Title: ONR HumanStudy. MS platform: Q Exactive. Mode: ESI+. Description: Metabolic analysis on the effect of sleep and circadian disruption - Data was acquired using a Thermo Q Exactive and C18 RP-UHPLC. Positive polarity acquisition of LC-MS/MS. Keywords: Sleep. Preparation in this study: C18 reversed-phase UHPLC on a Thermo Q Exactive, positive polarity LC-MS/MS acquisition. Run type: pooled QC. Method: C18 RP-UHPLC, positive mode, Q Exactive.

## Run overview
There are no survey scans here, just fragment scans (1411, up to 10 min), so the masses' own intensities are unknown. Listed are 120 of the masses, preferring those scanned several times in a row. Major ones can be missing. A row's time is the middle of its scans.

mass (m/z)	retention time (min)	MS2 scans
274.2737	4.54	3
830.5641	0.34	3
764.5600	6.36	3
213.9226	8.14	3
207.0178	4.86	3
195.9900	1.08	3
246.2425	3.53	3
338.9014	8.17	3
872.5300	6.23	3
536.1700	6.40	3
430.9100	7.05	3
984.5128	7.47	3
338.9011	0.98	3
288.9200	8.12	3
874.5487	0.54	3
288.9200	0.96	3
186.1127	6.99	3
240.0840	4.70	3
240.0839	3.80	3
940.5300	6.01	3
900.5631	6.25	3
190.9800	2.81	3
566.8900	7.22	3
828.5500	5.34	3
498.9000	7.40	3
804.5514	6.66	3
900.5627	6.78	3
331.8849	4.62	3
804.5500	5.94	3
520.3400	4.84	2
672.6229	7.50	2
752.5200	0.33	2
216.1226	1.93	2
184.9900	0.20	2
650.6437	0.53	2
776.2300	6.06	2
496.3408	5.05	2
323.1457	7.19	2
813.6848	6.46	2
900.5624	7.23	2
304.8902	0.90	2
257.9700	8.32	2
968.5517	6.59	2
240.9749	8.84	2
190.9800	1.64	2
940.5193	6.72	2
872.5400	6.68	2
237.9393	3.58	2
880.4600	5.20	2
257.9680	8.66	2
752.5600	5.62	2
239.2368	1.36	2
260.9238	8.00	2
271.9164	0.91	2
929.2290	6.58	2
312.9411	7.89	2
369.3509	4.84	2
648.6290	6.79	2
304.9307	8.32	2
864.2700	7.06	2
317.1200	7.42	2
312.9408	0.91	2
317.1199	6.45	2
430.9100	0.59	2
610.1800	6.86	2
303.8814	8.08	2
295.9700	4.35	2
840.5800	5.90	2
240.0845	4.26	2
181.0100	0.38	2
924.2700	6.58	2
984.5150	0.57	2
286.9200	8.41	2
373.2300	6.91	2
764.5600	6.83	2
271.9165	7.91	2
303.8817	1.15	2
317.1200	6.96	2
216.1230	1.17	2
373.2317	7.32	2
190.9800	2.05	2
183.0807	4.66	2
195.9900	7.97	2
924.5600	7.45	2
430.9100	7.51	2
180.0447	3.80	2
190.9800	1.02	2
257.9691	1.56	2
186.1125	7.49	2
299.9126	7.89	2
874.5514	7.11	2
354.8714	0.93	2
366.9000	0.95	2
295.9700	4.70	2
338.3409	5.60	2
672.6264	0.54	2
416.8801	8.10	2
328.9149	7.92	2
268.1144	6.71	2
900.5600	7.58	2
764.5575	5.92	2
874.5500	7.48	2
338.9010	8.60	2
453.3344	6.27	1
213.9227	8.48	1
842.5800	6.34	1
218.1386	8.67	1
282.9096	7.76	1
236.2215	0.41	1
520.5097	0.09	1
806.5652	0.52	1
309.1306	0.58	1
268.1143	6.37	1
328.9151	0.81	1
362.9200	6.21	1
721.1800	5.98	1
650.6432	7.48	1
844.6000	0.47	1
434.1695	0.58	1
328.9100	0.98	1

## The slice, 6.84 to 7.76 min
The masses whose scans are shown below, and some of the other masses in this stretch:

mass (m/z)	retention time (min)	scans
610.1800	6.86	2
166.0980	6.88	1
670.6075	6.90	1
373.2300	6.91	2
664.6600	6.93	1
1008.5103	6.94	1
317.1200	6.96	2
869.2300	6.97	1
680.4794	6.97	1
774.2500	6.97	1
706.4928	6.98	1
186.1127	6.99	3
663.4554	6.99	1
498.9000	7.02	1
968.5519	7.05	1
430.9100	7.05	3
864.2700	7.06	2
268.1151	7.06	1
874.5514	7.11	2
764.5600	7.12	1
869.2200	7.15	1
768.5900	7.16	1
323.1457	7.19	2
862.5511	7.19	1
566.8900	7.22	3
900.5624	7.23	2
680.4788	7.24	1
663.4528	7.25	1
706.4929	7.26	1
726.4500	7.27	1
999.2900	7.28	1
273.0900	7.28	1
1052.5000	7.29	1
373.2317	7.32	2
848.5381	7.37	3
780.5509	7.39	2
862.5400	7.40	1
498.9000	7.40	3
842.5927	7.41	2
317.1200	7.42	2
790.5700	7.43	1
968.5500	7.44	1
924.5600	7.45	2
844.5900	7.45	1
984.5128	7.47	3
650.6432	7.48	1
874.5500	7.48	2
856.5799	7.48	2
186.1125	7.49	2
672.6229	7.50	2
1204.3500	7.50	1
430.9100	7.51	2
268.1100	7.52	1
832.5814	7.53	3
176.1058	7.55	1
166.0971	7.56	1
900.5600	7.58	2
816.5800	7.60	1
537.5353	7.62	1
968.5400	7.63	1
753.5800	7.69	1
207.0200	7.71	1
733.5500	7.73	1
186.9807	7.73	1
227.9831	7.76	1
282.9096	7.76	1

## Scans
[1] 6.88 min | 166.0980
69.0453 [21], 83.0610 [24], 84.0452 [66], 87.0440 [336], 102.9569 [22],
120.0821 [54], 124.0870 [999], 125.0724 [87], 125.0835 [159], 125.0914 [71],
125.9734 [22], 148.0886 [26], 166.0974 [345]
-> C8H12N3O+; most likely C8H11N3O as [M+H]+. No structure assigned. Confidence 0.96.
Possible structures for C8H11N3O [M+H]+ (probability): N-(2,5-dimethylpyrimidin-4-yl)acetamide, CC(=O)Nc1nc(C)ncc1C (in silico) (7%); N-(4,6-dimethylpyrimidin-2-yl)acetamide, CC(=O)Nc1nc(C)cc(C)n1 (5%); something else (88%)
Peak formulas, by exact mass: m/z 84.0452 C4H6NO+ loss of C4H6N2; m/z 124.0870 C6H10N3+ loss of C2H2O; m/z 125.0724 C6H9N2O+ loss of C2H3N; m/z 166.0974 precursor

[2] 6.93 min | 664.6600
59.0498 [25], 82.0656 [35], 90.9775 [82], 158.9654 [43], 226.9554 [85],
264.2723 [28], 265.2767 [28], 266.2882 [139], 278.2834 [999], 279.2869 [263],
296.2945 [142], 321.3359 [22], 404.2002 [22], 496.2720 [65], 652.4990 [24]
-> Ranked ion formulas (unconfirmed): C43H86NO3+, score 0.35. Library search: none.

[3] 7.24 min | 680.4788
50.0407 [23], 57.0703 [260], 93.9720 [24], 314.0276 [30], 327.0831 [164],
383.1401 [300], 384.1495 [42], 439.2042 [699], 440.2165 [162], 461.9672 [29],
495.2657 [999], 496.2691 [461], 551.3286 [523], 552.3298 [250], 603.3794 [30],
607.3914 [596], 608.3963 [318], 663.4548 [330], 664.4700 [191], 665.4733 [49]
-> Ion formula C42H67NO4P+; adduct and structure open. Confidence 0.94. Likely class: Organic phosphoric acids and derivatives.
Peak formulas, by exact mass: m/z 57.0703 C4H9+; m/z 383.1401 C22H24O4P+; m/z 439.2042 C26H32O4P+; m/z 495.2657 C30H40O4P+ loss of C12H27N; m/z 551.3286 C34H48O4P+ loss of C8H19N; m/z 607.3914 C38H56O4P+ loss of C4H11N; m/z 663.4548 C42H64O4P+ loss of NH3

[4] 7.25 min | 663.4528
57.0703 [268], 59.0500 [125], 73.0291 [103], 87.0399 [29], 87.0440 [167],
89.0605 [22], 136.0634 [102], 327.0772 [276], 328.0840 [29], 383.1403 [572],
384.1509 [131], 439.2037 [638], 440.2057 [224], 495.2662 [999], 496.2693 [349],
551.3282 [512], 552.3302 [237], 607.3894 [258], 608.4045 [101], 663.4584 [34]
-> C42H63O4P, [M+H]+: Tris(2,4-di-tert-butylphenyl)phosphate or an isomer (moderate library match). CC(C)(C)c1ccc(OP(=O)(Oc2ccc(C(C)(C)C)cc2C(C)(C)C)Oc2ccc(C(C)(C)C)cc2C(C)(C)C)c(C(C)(C)C)c1. (Organic acids and derivatives / Organic phosphoric acids and derivatives).
Peak formulas, by exact mass: m/z 383.1403 C22H24O4P+; m/z 439.2037 C26H32O4P+; m/z 495.2662 C30H40O4P+ loss of C12H24; m/z 551.3282 C34H48O4P+ loss of C8H16; m/z 607.3894 C38H56O4P+ loss of C4H8; m/z 663.4584 precursor

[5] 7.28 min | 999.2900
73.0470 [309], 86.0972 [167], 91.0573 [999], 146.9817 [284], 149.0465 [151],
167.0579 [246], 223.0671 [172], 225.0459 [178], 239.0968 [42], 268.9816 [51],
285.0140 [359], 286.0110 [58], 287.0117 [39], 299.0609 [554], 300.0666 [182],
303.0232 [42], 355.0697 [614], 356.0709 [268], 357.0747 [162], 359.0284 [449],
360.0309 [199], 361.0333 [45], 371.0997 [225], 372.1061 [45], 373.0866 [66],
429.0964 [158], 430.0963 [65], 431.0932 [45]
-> Reads as siloxane background ion. Confidence 0.95.

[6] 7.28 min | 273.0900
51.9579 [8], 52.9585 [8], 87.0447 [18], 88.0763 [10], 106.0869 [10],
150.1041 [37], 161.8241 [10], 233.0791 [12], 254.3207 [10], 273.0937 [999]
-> Formula: undetermined. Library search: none.

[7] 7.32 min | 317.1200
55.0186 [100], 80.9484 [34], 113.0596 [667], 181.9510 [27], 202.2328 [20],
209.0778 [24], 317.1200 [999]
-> C12H22NaO8+; most likely C12H22O8 as [M+Na]+. No structure assigned. Another ion of the same compound would help confirm this. Confidence 0.74.
Peak formulas, by exact mass: m/z 55.0186 C3H3O+; m/z 113.0596 C6H9O2+; m/z 317.1200 precursor

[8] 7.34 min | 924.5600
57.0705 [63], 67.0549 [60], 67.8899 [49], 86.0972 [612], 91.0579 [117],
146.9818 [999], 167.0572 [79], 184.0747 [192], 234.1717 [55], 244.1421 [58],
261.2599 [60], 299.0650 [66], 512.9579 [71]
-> Formula: undetermined. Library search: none.

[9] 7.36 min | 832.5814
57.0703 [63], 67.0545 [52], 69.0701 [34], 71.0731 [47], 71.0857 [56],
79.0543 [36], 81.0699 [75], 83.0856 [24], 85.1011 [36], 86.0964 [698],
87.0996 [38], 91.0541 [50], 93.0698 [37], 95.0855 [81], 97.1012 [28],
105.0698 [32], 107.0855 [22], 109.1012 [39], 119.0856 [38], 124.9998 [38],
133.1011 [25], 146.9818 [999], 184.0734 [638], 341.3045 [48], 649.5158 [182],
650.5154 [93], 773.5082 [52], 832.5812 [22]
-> C46H84NNaO8P+; most likely C46H84NO8P as [M+Na]+. No structure assigned. Confidence 0.85. Likely class: Glycerophospholipids.
Peak formulas, by exact mass: m/z 57.0703 C4H9+; m/z 67.0545 C5H7+; m/z 71.0857 C5H11+; m/z 81.0699 C6H9+; m/z 86.0964 C5H12N+; m/z 91.0541 C7H7+; m/z 95.0855 C7H11+; m/z 146.9818 C2H5NaO4P+; m/z 341.3045 C21H41O3+; m/z 773.5082 C43H75NaO8P+ loss of C3H9N; m/z 832.5812 precursor

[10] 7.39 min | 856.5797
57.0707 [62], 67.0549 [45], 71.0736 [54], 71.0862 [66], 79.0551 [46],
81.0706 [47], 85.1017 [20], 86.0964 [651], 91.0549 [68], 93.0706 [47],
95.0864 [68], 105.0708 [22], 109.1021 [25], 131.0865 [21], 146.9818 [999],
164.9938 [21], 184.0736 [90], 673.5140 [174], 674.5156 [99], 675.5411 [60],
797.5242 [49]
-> Ion formula probably C48H84NNaO8P+. Confidence 0.59. Likely class: Glycerophospholipids.
Peak formulas, by exact mass: m/z 57.0707 C4H9+; m/z 67.0549 C5H7+; m/z 71.0862 C5H11+; m/z 79.0551 C6H7+; m/z 81.0706 C6H9+; m/z 86.0964 C5H12N+; m/z 91.0549 C7H7+; m/z 93.0706 C7H9+; m/z 95.0864 C7H11+; m/z 146.9818 C2H5NaO4P+

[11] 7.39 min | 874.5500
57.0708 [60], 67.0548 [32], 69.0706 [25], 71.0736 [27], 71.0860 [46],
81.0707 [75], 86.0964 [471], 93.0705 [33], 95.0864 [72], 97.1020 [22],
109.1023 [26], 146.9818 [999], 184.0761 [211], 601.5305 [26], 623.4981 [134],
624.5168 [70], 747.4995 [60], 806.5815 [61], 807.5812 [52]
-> Formula: undetermined. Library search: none.

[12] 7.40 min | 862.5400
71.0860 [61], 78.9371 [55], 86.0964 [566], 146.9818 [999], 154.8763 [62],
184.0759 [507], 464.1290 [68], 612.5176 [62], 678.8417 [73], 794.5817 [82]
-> Formula: undetermined. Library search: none.

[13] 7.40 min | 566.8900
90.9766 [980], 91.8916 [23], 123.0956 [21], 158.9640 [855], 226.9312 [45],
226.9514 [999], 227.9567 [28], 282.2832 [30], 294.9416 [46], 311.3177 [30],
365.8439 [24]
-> Reads as salt cluster ion. Confidence 0.80.

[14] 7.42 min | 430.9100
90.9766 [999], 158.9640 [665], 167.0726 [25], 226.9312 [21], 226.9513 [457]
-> Reads as salt cluster ion. Confidence 0.80.

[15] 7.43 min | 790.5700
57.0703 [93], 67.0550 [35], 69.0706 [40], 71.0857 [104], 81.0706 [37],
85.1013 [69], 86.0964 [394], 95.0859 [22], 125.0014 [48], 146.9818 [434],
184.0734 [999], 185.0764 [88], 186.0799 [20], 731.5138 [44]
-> Ion formula probably C44H82NNaO7P+. Confidence 0.56. Likely class: Glycerophospholipids.
Peak formulas, by exact mass: m/z 57.0703 C4H9+; m/z 71.0857 C5H11+; m/z 85.1013 C6H13+; m/z 86.0964 C5H12N+; m/z 146.9818 C2H5NaO4P+

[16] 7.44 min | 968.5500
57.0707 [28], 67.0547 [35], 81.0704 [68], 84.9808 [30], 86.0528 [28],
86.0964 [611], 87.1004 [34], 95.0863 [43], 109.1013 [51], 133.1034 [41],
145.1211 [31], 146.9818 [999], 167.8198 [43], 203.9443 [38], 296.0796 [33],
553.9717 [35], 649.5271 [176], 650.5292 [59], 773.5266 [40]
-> Formula: undetermined. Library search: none.

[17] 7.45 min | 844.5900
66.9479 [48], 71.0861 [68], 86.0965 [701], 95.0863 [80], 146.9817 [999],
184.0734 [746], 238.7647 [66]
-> Ion formula probably C47H84NNaO8P+.
Peak formulas, by exact mass: m/z 71.0861 C5H11+; m/z 86.0965 C5H12N+; m/z 95.0863 C7H11+; m/z 146.9817 C2H5NaO4P+

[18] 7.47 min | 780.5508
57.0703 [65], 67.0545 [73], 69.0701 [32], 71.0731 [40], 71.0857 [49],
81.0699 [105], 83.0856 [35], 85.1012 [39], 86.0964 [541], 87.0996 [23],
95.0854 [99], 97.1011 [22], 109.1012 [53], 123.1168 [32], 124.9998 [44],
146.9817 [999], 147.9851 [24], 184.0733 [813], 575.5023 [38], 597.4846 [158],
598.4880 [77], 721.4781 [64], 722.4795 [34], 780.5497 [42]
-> Ion formula probably C44H79NO8P+. Confidence 0.82. Likely class: Glycerophospholipids.
Peak formulas, by exact mass: m/z 57.0703 C4H9+; m/z 67.0545 C5H7+; m/z 71.0857 C5H11+; m/z 81.0699 C6H9+; m/z 86.0964 C5H12N+; m/z 95.0854 C7H11+; m/z 109.1012 C8H13+; m/z 124.9998 C2H6O4P+; m/z 184.0733 C5H15NO4P+; m/z 721.4781 C41H70O8P+ loss of C3H9N; m/z 780.5497 precursor

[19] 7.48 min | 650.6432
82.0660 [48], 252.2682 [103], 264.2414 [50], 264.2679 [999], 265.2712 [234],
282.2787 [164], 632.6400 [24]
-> Level 3: Cer 18:1;O2/24:0 | C42H83NO3 | [M+H]+.
Peak formulas, by exact mass: m/z 82.0660 C5H8N+; m/z 252.2682 C17H34N+; m/z 264.2679 C18H34N+; m/z 282.2787 C18H36NO+

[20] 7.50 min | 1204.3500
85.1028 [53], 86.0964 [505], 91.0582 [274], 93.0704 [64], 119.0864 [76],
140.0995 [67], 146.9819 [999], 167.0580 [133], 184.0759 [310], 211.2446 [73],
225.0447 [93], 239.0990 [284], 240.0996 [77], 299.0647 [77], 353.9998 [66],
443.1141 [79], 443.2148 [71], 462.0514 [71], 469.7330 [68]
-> Formula: undetermined. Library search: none.

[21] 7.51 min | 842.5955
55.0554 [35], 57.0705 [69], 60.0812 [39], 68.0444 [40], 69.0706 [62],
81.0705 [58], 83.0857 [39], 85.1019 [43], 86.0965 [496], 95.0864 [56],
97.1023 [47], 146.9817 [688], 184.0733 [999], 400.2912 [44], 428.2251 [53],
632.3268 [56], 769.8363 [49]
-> Tentatively the lipid PC 38:4;O2 (C46H84NO10P, [M+H]+). Confidence 0.56.
Peak formulas, by exact mass: m/z 57.0705 C4H9+; m/z 69.0706 C5H9+; m/z 81.0705 C6H9+; m/z 85.1019 C6H13+; m/z 86.0965 C5H12N+; m/z 95.0864 C7H11+; m/z 97.1023 C7H13+; m/z 184.0733 C5H15NO4P+

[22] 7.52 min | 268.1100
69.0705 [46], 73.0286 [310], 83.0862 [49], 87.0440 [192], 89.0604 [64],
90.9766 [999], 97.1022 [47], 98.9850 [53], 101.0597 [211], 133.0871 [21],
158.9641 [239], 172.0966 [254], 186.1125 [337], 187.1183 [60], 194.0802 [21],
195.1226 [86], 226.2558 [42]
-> Formula: undetermined. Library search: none.

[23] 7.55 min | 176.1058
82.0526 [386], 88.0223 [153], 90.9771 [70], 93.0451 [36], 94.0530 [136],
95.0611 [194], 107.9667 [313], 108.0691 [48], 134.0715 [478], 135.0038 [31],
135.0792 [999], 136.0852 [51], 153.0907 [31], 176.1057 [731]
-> Ion formula probably C11H14NO+. Confidence 0.86.
Peak formulas, by exact mass: m/z 135.0792 C9H11O+ loss of C2H3N; m/z 176.1057 precursor

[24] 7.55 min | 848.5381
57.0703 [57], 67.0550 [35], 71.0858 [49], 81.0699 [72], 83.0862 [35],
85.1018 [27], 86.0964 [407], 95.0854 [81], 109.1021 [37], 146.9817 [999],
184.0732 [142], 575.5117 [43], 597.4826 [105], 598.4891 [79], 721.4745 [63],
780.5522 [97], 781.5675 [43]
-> Ion formula probably C45H80NNaO10P+. Another ion of the same compound would help confirm this. Confidence 0.64.
Peak formulas, by exact mass: m/z 57.0703 C4H9+; m/z 71.0858 C5H11+; m/z 81.0699 C6H9+; m/z 86.0964 C5H12N+; m/z 95.0854 C7H11+; m/z 146.9817 C2H5NaO4P+

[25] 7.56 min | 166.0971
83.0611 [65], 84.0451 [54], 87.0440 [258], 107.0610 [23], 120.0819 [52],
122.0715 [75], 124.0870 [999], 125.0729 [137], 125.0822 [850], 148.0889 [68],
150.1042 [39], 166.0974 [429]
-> C8H12N3O+; most likely C8H11N3O as [M+H]+. No structure assigned. Confidence 0.88.
Possible structures for C8H11N3O [M+H]+ (probability): N-(2,5-dimethylpyrimidin-4-yl)acetamide, CC(=O)Nc1nc(C)ncc1C (in silico) (9%); CC(=O)Nc1cnc(C)nc1C (in silico) (4%); CC(=O)Nc1nc(C)cnc1C (in silico) (4%); something else (83%)
Peak formulas, by exact mass: m/z 83.0611 C4H7N2+ loss of C4H5NO; m/z 84.0451 C4H6NO+ loss of C4H6N2; m/z 122.0715 C6H8N3+ loss of C2H4O; m/z 124.0870 C6H10N3+ loss of C2H2O; m/z 148.0889 C8H10N3+ loss of H2O; m/z 166.0974 precursor

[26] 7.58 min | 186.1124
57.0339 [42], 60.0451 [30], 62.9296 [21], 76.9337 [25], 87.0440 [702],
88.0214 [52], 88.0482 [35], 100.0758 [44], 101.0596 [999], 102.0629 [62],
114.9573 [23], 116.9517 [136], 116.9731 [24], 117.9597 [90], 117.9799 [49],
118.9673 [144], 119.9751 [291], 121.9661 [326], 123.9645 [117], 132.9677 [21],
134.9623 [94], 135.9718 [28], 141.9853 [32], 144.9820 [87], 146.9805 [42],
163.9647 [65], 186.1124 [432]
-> Ion formula probably C9H16NO3+. Confidence 0.63.
Peak formulas, by exact mass: m/z 57.0339 C3H5O+ loss of C6H11NO2; m/z 87.0440 C4H7O2+ loss of C5H9NO; m/z 100.0758 C5H10NO+ loss of C4H6O2; m/z 101.0596 C5H9O2+ loss of C4H7NO; m/z 186.1124 precursor

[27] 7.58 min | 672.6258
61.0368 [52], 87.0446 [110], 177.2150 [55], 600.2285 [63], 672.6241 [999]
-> Appears at about the same time as scan 19, and the two masses fit one molecule, C42H83NO3, as [M+H]+ there and [M+Na]+ here. The ion is then C42H83NNaO3+.

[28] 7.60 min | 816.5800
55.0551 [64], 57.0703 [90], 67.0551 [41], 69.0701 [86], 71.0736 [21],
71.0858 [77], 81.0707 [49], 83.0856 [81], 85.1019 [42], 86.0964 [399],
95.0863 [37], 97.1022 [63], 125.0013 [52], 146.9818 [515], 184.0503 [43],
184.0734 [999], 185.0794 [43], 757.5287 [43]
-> Formula: undetermined. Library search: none.

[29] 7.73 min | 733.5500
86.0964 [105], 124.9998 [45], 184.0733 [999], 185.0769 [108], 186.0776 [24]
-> Ion formula probably C39H78N2O8P+. Confidence 0.60.
Peak formulas, by exact mass: m/z 86.0964 C5H12N+; m/z 184.0733 C5H15NO4P+

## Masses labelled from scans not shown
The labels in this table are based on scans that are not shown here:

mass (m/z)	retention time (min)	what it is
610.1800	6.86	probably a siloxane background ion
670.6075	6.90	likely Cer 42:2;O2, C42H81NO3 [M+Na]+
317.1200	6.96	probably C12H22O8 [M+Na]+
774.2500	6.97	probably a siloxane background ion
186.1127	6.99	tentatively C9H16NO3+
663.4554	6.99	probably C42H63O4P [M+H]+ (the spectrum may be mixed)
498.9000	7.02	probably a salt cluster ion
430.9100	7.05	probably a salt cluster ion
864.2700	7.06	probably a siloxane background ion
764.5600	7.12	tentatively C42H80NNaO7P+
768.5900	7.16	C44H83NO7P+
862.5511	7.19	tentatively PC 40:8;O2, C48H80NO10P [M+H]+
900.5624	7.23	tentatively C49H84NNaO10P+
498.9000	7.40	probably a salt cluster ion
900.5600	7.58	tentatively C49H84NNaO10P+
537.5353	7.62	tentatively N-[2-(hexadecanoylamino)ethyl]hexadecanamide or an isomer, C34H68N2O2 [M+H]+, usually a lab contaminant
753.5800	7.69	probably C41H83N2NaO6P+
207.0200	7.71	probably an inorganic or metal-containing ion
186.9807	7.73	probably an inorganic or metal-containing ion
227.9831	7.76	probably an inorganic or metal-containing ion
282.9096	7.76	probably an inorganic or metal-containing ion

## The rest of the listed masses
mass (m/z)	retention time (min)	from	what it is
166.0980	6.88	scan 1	probably C8H11N3O [M+H]+
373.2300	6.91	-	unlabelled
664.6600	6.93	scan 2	unlabelled
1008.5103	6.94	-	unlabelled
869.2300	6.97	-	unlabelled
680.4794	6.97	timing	probably [M+NH4]+ of the molecule that gives 663.4554 (C42H63O4P)
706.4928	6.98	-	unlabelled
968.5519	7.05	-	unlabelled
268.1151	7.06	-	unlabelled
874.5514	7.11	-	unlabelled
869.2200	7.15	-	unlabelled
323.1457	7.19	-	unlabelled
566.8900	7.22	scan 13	probably a salt cluster ion
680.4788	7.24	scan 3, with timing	probably [M+NH4]+ of the molecule that gives 663.4528 (tentatively Tris(2,4-di-tert-butylphenyl)phosphate or an isomer), usually a lab contaminant
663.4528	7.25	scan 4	tentatively Tris(2,4-di-tert-butylphenyl)phosphate or an isomer, C42H63O4P [M+H]+, usually a lab contaminant
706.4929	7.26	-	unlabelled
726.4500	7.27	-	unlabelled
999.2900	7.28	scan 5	probably a siloxane background ion
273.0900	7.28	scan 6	unlabelled
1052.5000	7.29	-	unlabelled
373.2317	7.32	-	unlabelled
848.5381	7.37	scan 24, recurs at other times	tentatively C45H80NNaO10P+ (perhaps background, or a peak's tail)
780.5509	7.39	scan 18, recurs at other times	tentatively C44H79NO8P+ (perhaps background, or a peak's tail)
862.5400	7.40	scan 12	unlabelled
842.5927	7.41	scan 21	tentatively PC 38:4;O2, C46H84NO10P [M+H]+
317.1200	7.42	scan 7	probably C12H22O8 [M+Na]+
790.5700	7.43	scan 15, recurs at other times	tentatively C44H82NNaO7P+ (perhaps background, or a peak's tail)
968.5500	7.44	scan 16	unlabelled
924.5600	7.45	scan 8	unlabelled
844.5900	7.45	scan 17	tentatively C47H84NNaO8P+
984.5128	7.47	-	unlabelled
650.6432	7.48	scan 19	Cer 18:1;O2/24:0, C42H83NO3 [M+H]+
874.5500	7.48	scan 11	unlabelled
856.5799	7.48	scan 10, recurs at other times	tentatively C48H84NNaO8P+ (perhaps background, or a peak's tail)
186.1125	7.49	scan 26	tentatively C9H16NO3+
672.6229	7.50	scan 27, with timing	probably [M+Na]+ of the molecule that gives 650.6432 (Cer 18:1;O2/24:0)
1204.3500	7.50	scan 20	unlabelled
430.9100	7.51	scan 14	probably a salt cluster ion
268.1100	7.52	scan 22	unlabelled
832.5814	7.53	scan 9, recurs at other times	probably C46H84NO8P [M+Na]+ (perhaps background, or a peak's tail)
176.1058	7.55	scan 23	tentatively C11H14NO+
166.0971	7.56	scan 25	probably C8H11N3O [M+H]+
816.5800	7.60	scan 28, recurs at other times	unlabelled (perhaps background, or a peak's tail)
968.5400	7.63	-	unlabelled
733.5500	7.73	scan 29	tentatively C39H78N2O8P+

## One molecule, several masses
- At 6.99 min, 2 masses probably come from one molecule, C42H63O4P: 663.4554 [M+H]+ and 680.4794 [M+NH4]+.
- At 7.25 min, 2 masses probably come from one molecule, tentatively Tris(2,4-di-tert-butylphenyl)phosphate or an isomer (C42H63O4P), usually a lab contaminant: 663.4528 [M+H]+ and 680.4788 [M+NH4]+.
- At 7.48 min, 2 masses probably come from one molecule, Cer 18:1;O2/24:0 (C42H83NO3): 650.6432 [M+H]+ and 672.6229 [M+Na]+.